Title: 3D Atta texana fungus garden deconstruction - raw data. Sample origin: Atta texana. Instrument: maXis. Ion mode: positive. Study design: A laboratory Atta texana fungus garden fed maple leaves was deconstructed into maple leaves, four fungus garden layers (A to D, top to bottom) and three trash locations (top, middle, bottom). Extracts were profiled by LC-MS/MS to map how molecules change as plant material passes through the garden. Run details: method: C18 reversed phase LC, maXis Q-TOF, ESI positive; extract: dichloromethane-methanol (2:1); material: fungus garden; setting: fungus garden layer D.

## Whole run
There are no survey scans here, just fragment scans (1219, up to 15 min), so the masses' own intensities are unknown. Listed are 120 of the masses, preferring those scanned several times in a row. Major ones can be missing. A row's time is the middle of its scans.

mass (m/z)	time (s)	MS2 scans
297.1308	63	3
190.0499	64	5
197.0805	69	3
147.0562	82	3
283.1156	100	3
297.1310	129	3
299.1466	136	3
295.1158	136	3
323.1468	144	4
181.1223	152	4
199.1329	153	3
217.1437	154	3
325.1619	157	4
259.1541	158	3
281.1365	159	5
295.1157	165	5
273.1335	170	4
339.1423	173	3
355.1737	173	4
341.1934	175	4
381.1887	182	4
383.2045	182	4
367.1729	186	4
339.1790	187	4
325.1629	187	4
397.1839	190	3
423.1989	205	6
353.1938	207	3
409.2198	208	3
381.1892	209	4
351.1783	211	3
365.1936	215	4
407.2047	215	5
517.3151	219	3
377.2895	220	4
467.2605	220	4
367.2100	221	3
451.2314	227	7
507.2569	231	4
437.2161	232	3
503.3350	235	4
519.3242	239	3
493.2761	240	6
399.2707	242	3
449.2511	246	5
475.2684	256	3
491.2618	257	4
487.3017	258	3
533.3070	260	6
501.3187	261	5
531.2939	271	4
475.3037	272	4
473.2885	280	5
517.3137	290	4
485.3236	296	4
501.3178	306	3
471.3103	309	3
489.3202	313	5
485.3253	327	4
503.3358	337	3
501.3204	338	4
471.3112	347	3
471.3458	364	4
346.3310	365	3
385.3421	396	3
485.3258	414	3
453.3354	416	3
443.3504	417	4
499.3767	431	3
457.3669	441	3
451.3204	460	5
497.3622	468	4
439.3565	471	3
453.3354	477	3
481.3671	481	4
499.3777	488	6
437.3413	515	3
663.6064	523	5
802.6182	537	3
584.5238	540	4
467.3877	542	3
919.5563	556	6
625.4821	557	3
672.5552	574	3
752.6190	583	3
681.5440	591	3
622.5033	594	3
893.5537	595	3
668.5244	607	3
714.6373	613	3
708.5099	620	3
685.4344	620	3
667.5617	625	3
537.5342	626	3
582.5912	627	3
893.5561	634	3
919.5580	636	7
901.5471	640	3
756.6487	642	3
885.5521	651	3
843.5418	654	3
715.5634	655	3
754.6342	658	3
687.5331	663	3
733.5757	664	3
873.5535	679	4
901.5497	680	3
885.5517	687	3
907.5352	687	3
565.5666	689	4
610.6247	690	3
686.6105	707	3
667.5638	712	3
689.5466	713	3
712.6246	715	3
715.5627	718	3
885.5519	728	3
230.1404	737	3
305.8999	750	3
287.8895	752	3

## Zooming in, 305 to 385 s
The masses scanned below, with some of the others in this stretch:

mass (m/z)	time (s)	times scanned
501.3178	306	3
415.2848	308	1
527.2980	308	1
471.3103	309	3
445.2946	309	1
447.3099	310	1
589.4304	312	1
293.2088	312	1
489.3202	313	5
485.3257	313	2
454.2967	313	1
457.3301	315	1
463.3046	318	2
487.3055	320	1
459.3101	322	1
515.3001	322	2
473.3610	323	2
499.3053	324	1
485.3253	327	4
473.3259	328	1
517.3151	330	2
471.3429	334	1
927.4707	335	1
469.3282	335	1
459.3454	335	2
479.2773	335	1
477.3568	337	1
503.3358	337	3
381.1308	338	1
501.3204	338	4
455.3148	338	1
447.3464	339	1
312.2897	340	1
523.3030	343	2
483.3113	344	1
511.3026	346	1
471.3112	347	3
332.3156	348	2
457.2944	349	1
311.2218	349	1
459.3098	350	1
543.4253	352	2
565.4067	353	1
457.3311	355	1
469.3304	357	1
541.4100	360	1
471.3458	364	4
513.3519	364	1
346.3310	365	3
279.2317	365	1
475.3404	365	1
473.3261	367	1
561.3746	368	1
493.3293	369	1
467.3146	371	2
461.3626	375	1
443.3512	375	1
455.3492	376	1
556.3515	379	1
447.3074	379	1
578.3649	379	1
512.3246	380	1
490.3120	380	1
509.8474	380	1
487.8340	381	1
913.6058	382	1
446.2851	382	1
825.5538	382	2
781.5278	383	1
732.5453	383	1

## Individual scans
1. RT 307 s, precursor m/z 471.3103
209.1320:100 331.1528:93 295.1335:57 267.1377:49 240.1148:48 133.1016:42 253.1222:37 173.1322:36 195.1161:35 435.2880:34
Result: Composition C29H43O5+; not identified further. This scan alone may not settle the call. (p = 0.95).
Assigned peaks:
  173.1322 C13H17+
  195.1161 C15H15+
  209.1320 C16H17+
  240.1148 C16H16O2+•
  253.1222 C17H17O2+
  267.1377 C18H19O2+
  331.1528 C19H23O5+
  435.2880 C29H39O3+
Chance of each structure for C29H42O5 [M+H]+:
  C=C1CCC23CCC4(C)C5(C)CCC6C(C)(CO)C(O)CCC6(C)C5C5OC5C4(OC2=O)C3C1, p=17%
  none of these, p=83%

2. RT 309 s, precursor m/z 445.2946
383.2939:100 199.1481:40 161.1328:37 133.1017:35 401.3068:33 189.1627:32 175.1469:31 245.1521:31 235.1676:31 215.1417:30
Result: Composition C27H41O5+; not identified further. (p = 0.98).
Assigned peaks:
  161.1328 C12H17+
  189.1627 C14H21+
  199.1481 C15H19+
  245.1521 C16H21O2+
  383.2939 C26H39O2+
  401.3068 C26H41O3+

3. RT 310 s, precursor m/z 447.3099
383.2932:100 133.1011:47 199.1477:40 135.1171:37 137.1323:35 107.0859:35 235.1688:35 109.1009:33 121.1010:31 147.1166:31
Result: Composition C27H43O5+; not identified further. (p = 0.96).
Assigned peaks:
  107.0859 C8H11+
  109.1009 C8H13+
  137.1323 C10H17+
  199.1477 C15H19+
  235.1688 C15H23O2+
  383.2932 C26H39O2+

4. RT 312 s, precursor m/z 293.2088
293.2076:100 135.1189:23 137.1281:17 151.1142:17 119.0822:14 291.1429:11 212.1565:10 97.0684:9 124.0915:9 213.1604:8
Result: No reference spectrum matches. No confident formula.

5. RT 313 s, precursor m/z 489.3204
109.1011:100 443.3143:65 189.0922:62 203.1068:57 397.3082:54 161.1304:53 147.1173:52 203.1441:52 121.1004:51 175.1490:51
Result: Ion C29H45O6+, likely [M+H]+ of C29H44O6; structure open. (p = 0.73).
Assigned peaks:
  109.1011 C8H13+
  203.1068 C13H15O2+
  397.3082 C27H41O2+
  443.3143 C28H43O4+
Chance of each structure for C29H44O6 [M+H]+:
  CC1(C)CCC2(C(=O)O)CCC3=C(CCC4C3(C)CCC3C4(C)CC(O)C(O)C3(C)C(=O)O)C2C1, p=10%
  antcin K, C=C(CCC(C)C1CCC2C3=C(C(=O)CC21C)C1(C)CCC(O)C(C)(O)C1CC3O)C(C)C(=O)O, p=6%
  none of these, p=84%

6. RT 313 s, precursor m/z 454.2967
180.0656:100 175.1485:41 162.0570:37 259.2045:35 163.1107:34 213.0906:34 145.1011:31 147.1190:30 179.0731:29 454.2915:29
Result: Best ion formula, uncertain: C28H40NO4+. This scan alone may not settle the call. (p = 0.76).
Assigned peaks:
  163.1107 C11H15O+
  175.1485 C13H19+
  179.0731 C13H9N+•
  180.0656 C9H10NO3+
  213.0906 C14H13O2+
  259.2045 C18H27O+
  454.2915 precursor

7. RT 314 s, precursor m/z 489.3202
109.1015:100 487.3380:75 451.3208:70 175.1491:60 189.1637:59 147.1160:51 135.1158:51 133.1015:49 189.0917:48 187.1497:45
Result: Composition C29H45O6+; not identified further. This scan alone may not settle the call. (p = 0.96).
Assigned peaks:
  109.1015 C8H13+
  189.0917 C12H13O2+
  189.1637 C14H21+

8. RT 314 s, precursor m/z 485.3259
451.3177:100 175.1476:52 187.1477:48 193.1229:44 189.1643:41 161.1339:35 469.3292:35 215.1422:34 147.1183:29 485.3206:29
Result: Composition C30H45O5+; not identified further.

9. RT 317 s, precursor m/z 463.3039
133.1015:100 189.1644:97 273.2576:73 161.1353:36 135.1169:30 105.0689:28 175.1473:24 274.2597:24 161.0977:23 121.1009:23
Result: Composition C27H43O6+; not identified further. (p = 0.99).
Assigned peaks:
  105.0689 C8H9+
  175.1473 C13H19+
  189.1644 C14H21+
  273.2576 C20H33+

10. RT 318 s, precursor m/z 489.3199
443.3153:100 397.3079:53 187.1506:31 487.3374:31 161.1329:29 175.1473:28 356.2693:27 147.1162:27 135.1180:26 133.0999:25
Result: Composition C29H45O6+; not identified further. (p = 0.96).
Assigned peaks:
  161.1329 C12H17+
  175.1473 C13H19+
  356.2693 C24H36O2+•
  397.3079 C27H41O2+
  443.3153 C28H43O4+

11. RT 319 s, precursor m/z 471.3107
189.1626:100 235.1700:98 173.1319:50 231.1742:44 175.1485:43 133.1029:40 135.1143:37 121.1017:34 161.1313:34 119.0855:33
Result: Best ion formula, uncertain: C29H43O5+. (p = 0.63).
Assigned peaks:
  119.0855 C9H11+
  173.1319 C13H17+
  175.1485 C13H19+
  231.1742 C16H23O+
  235.1700 C15H23O2+

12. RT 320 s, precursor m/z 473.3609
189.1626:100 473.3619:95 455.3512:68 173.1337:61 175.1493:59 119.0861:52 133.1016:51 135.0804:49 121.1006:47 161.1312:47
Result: Ion C30H49O4+, likely [M+H]+ of C30H48O4; structure open. (p = 0.98).
Assigned peaks:
  119.0861 C9H11+
  135.0804 C9H11O+
  189.1626 C14H21+
  455.3512 C30H47O3+
  473.3619 precursor

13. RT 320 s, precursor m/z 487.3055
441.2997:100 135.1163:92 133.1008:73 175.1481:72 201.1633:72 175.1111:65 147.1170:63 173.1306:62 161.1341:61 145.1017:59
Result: Composition C29H43O6+; not identified further. (p = 0.93).
Assigned peaks:
  175.1111 C12H15O+
  175.1481 C13H19+
  201.1633 C15H21+
  441.2997 C28H41O4+

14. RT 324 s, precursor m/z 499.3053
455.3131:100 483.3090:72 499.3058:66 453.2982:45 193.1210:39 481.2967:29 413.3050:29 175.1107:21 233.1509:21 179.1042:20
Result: Composition C30H43O6+; not identified further.

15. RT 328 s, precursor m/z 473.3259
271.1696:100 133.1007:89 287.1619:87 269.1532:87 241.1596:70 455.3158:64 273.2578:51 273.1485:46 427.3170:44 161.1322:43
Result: Composition C29H45O5+; not identified further. (p = 0.99).
Assigned peaks:
  161.1322 C12H17+
  241.1596 C17H21O+
  269.1532 C18H21O2+
  271.1696 C18H23O2+
  273.1485 C17H21O3+
  273.2578 C20H33+
  455.3158 C29H43O4+

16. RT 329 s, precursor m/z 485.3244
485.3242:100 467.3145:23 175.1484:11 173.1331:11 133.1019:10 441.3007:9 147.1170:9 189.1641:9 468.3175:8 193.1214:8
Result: Composition C30H45O5+; not identified further. (p = 0.91).
Assigned peaks:
  173.1331 C13H17+
  175.1484 C13H19+
  189.1641 C14H21+
  193.1214 C12H17O2+
  441.3007 C28H41O4+
  467.3145 C30H43O4+
  485.3242 precursor
Chance of each structure for C30H44O5 [M+H]+:
  CC1(C(=O)O)CCC2(C)CCC3(C)C(=CC(=O)C4C5(C)CCC(=O)OC(C)(C)C5CCC43C)C2C1, p=8%
  C=C(C)C1CCC2(C)C(C(=O)C=C3C4CC(C)(C(=O)O)CCC4(C)CCC32C)C1(C)CCC(=O)O, p=3%
  none of these, p=89%

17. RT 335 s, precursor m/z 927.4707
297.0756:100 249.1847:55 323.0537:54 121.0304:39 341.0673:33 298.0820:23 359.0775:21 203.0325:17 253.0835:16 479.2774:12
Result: Best ion formula, uncertain: C48H72NaO16+. (p = 0.57).
Assigned peaks:
  249.1847 C16H25O2+
  253.0835 C14H14NaO3+
  297.0756 C17H13O5+
  341.0673 C9H18NaO12+

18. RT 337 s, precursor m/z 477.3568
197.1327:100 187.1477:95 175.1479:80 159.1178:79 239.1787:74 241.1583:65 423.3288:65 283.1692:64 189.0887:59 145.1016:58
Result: Composition C29H49O5+; not identified further. (p = 0.97).
Assigned peaks:
  175.1479 C13H19+
  187.1477 C14H19+
  197.1327 C15H17+
  239.1787 C18H23+
  241.1583 C17H21O+

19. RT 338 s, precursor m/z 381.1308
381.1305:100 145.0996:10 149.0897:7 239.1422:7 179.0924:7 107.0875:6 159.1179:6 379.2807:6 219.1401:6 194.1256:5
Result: Composition C20H22NaO6+; not identified further. This ion alone may not settle the call.

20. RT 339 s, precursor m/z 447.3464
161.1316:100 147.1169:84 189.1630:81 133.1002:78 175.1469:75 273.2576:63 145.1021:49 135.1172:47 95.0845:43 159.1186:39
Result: Composition C28H47O4+; not identified further. (p = 0.98).
Assigned peaks:
  95.0845 C7H11+
  161.1316 C12H17+
  189.1630 C14H21+
  273.2576 C20H33+

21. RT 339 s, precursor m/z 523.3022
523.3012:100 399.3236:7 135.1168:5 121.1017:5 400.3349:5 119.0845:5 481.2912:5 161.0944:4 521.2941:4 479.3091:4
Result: Best ion formula, uncertain: C30H44NaO6+.

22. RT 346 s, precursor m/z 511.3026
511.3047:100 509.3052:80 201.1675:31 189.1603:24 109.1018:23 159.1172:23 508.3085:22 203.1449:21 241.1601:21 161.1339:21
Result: Best ion formula, uncertain: C29H44NaO6+. This scan alone may not settle the call.

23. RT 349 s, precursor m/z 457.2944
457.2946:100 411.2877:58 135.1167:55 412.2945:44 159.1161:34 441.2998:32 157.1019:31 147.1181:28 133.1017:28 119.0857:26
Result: Composition C28H41O5+; not identified further. (p = 0.99).
Assigned peaks:
  119.0857 C9H11+
  157.1019 C12H13+
  159.1161 C12H15+
  411.2877 C27H39O3+
  457.2946 precursor

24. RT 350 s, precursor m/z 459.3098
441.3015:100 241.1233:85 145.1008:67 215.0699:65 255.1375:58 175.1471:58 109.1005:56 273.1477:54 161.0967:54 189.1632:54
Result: Composition C28H43O5+; not identified further. (p = 1.00).
Assigned peaks:
  109.1005 C8H13+
  161.0967 C11H13O+
  175.1471 C13H19+
  189.1632 C14H21+
  215.0699 C13H11O3+
  241.1233 C16H17O2+
  255.1375 C17H19O2+
  273.1477 C17H21O3+
  441.3015 C28H41O4+

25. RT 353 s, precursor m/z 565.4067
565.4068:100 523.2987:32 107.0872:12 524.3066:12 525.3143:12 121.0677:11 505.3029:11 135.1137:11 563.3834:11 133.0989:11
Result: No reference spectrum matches. No confident formula.

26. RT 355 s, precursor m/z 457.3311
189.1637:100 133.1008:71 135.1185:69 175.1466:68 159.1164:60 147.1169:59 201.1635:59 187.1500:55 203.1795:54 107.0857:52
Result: Composition C29H45O4+; not identified further. (p = 0.94).
Assigned peaks:
  107.0857 C8H11+
  159.1164 C12H15+
  189.1637 C14H21+
  201.1635 C15H21+
  203.1795 C15H23+

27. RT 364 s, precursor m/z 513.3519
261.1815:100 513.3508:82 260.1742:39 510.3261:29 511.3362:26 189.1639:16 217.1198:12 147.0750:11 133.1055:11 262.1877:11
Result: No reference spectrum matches. No confident formula.

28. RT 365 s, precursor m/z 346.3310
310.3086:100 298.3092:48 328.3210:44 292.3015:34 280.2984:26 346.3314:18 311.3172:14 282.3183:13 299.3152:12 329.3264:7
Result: Ion C20H44NO3+, likely [M+H]+ of C20H43NO3; structure open. (p = 0.97).
Assigned peaks:
  280.2984 C19H38N+
  298.3092 C19H40NO+
  310.3086 C20H40NO+
  328.3210 C20H42NO2+
  346.3314 precursor

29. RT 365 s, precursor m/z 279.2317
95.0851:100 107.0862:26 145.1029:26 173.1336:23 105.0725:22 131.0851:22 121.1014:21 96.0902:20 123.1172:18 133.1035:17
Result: Composition C18H31O2+; not identified further. (p = 1.00).
Assigned peaks:
  95.0851 C7H11+
  107.0862 C8H11+
  123.1172 C9H15+
  131.0851 C10H11+

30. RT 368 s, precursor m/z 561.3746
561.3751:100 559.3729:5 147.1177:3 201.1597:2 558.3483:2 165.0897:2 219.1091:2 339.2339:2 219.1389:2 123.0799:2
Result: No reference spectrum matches. No confident formula.

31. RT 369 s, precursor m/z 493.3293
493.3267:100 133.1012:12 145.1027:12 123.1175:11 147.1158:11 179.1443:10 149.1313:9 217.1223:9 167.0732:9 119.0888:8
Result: Composition C30H46NaO4+; not identified further. This ion alone may not settle the call.

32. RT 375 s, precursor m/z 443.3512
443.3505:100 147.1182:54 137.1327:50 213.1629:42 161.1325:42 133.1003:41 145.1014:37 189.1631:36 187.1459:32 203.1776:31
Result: Composition C29H47O3+; not identified further. (p = 0.97).
Assigned peaks:
  137.1327 C10H17+
  161.1325 C12H17+
  189.1631 C14H21+
  213.1629 C16H21+
  443.3505 precursor

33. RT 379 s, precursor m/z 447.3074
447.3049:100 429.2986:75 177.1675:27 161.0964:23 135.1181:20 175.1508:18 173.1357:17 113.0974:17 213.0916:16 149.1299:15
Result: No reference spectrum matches. No confident formula. Neutral losses: H2O to 429.2986.

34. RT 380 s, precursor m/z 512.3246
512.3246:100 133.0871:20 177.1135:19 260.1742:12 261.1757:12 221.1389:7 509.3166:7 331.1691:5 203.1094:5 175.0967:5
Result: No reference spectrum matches. No confident formula.

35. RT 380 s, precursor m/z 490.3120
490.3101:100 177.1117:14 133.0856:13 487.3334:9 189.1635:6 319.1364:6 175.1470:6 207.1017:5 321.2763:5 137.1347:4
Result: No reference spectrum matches. No confident formula.

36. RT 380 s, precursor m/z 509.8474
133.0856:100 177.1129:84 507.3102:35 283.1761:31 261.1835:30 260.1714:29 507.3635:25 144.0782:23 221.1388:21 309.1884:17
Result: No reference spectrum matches. No confident formula.

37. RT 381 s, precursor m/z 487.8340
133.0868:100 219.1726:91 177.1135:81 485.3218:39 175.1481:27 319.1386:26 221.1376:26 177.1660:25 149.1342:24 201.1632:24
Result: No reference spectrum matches. No confident formula.

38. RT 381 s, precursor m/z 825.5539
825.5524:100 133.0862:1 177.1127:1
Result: Best ion formula, uncertain: C40H82NaO15+. This ion alone may not settle the call. (p = 0.74).
Assigned peaks:
  177.1127 C8H17O4+
  825.5524 precursor

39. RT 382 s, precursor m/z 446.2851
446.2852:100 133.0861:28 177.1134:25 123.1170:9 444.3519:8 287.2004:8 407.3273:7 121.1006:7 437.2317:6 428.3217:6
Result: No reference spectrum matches. No confident formula. Low-mass fragments fit 123.1170 C9H15+.

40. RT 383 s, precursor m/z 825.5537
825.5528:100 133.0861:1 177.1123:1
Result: Best ion formula, uncertain: C40H82NaO15+. This ion alone may not settle the call. (p = 0.74).
Assigned peaks:
  177.1123 C8H17O4+
  825.5528 precursor

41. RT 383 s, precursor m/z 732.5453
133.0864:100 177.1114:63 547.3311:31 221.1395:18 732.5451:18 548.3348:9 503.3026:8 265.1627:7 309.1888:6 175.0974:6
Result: Ion C36H78NO13+, likely [M+NH4]+ of C36H74O13; structure open. (p = 0.84).
Assigned peaks:
  177.1114 C8H17O4+
  547.3311 C24H51O13+
  732.5451 precursor
Chance of each structure for C36H74O13 [M+NH4]+:
  CCCCCCCCCCCCOCCOCCOCCOCCOCCOCCOCCOCCOCCOCCOCCOCCO, p=24%
  CCCCCCCCCCC(C)OCCOCCOCCOCCOCCOCCOCCOCCOCCOCCOCCOCCO (in silico), p=4%
  none of these, p=72%

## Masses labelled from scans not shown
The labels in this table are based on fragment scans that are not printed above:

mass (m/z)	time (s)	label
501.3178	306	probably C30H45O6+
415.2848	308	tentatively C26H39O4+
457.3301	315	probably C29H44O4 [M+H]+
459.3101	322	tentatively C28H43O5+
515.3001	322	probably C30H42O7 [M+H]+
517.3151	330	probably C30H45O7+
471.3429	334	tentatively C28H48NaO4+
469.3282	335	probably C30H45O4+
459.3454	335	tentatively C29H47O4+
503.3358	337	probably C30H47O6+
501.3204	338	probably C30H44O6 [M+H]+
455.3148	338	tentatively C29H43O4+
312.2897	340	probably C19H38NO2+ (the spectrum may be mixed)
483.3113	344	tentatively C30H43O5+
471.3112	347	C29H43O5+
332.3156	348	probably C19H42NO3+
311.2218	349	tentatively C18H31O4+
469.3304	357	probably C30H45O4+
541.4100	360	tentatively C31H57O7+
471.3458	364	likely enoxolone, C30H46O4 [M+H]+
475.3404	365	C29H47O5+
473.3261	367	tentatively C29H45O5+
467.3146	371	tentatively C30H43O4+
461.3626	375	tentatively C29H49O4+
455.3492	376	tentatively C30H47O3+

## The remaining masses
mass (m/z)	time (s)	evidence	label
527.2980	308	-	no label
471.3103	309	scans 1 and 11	probably C29H43O5+
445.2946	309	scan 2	C27H41O5+
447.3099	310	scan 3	C27H43O5+
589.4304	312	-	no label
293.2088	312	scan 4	no label
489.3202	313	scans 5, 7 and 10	probably C29H44O6 [M+H]+
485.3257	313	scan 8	probably C30H45O5+
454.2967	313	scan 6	tentatively C28H40NO4+
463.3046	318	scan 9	C27H43O6+
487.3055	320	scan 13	C29H43O6+
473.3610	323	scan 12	probably C30H48O4 [M+H]+
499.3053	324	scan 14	probably C30H43O6+
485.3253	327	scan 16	C30H45O5+
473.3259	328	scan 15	C29H45O5+
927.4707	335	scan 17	tentatively C48H72NaO16+
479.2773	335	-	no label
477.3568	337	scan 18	C29H49O5+
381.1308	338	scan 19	probably C20H22NaO6+
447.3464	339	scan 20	C28H47O4+
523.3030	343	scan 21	tentatively C30H44NaO6+
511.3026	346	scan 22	tentatively C29H44NaO6+
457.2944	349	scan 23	C28H41O5+
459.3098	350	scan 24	C28H43O5+
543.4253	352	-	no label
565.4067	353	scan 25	no label
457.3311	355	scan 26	C29H45O4+
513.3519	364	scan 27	no label
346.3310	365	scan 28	probably C20H43NO3 [M+H]+
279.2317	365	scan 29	C18H31O2+
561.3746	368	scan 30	no label
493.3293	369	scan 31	probably C30H46NaO4+
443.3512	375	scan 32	C29H47O3+
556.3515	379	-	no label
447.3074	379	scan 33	no label
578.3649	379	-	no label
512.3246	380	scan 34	no label
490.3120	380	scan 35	no label
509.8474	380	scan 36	no label
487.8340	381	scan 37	no label
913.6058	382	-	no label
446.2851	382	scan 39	no label
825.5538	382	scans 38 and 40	tentatively C40H82NaO15+
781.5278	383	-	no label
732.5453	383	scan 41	probably C36H74O13 [M+NH4]+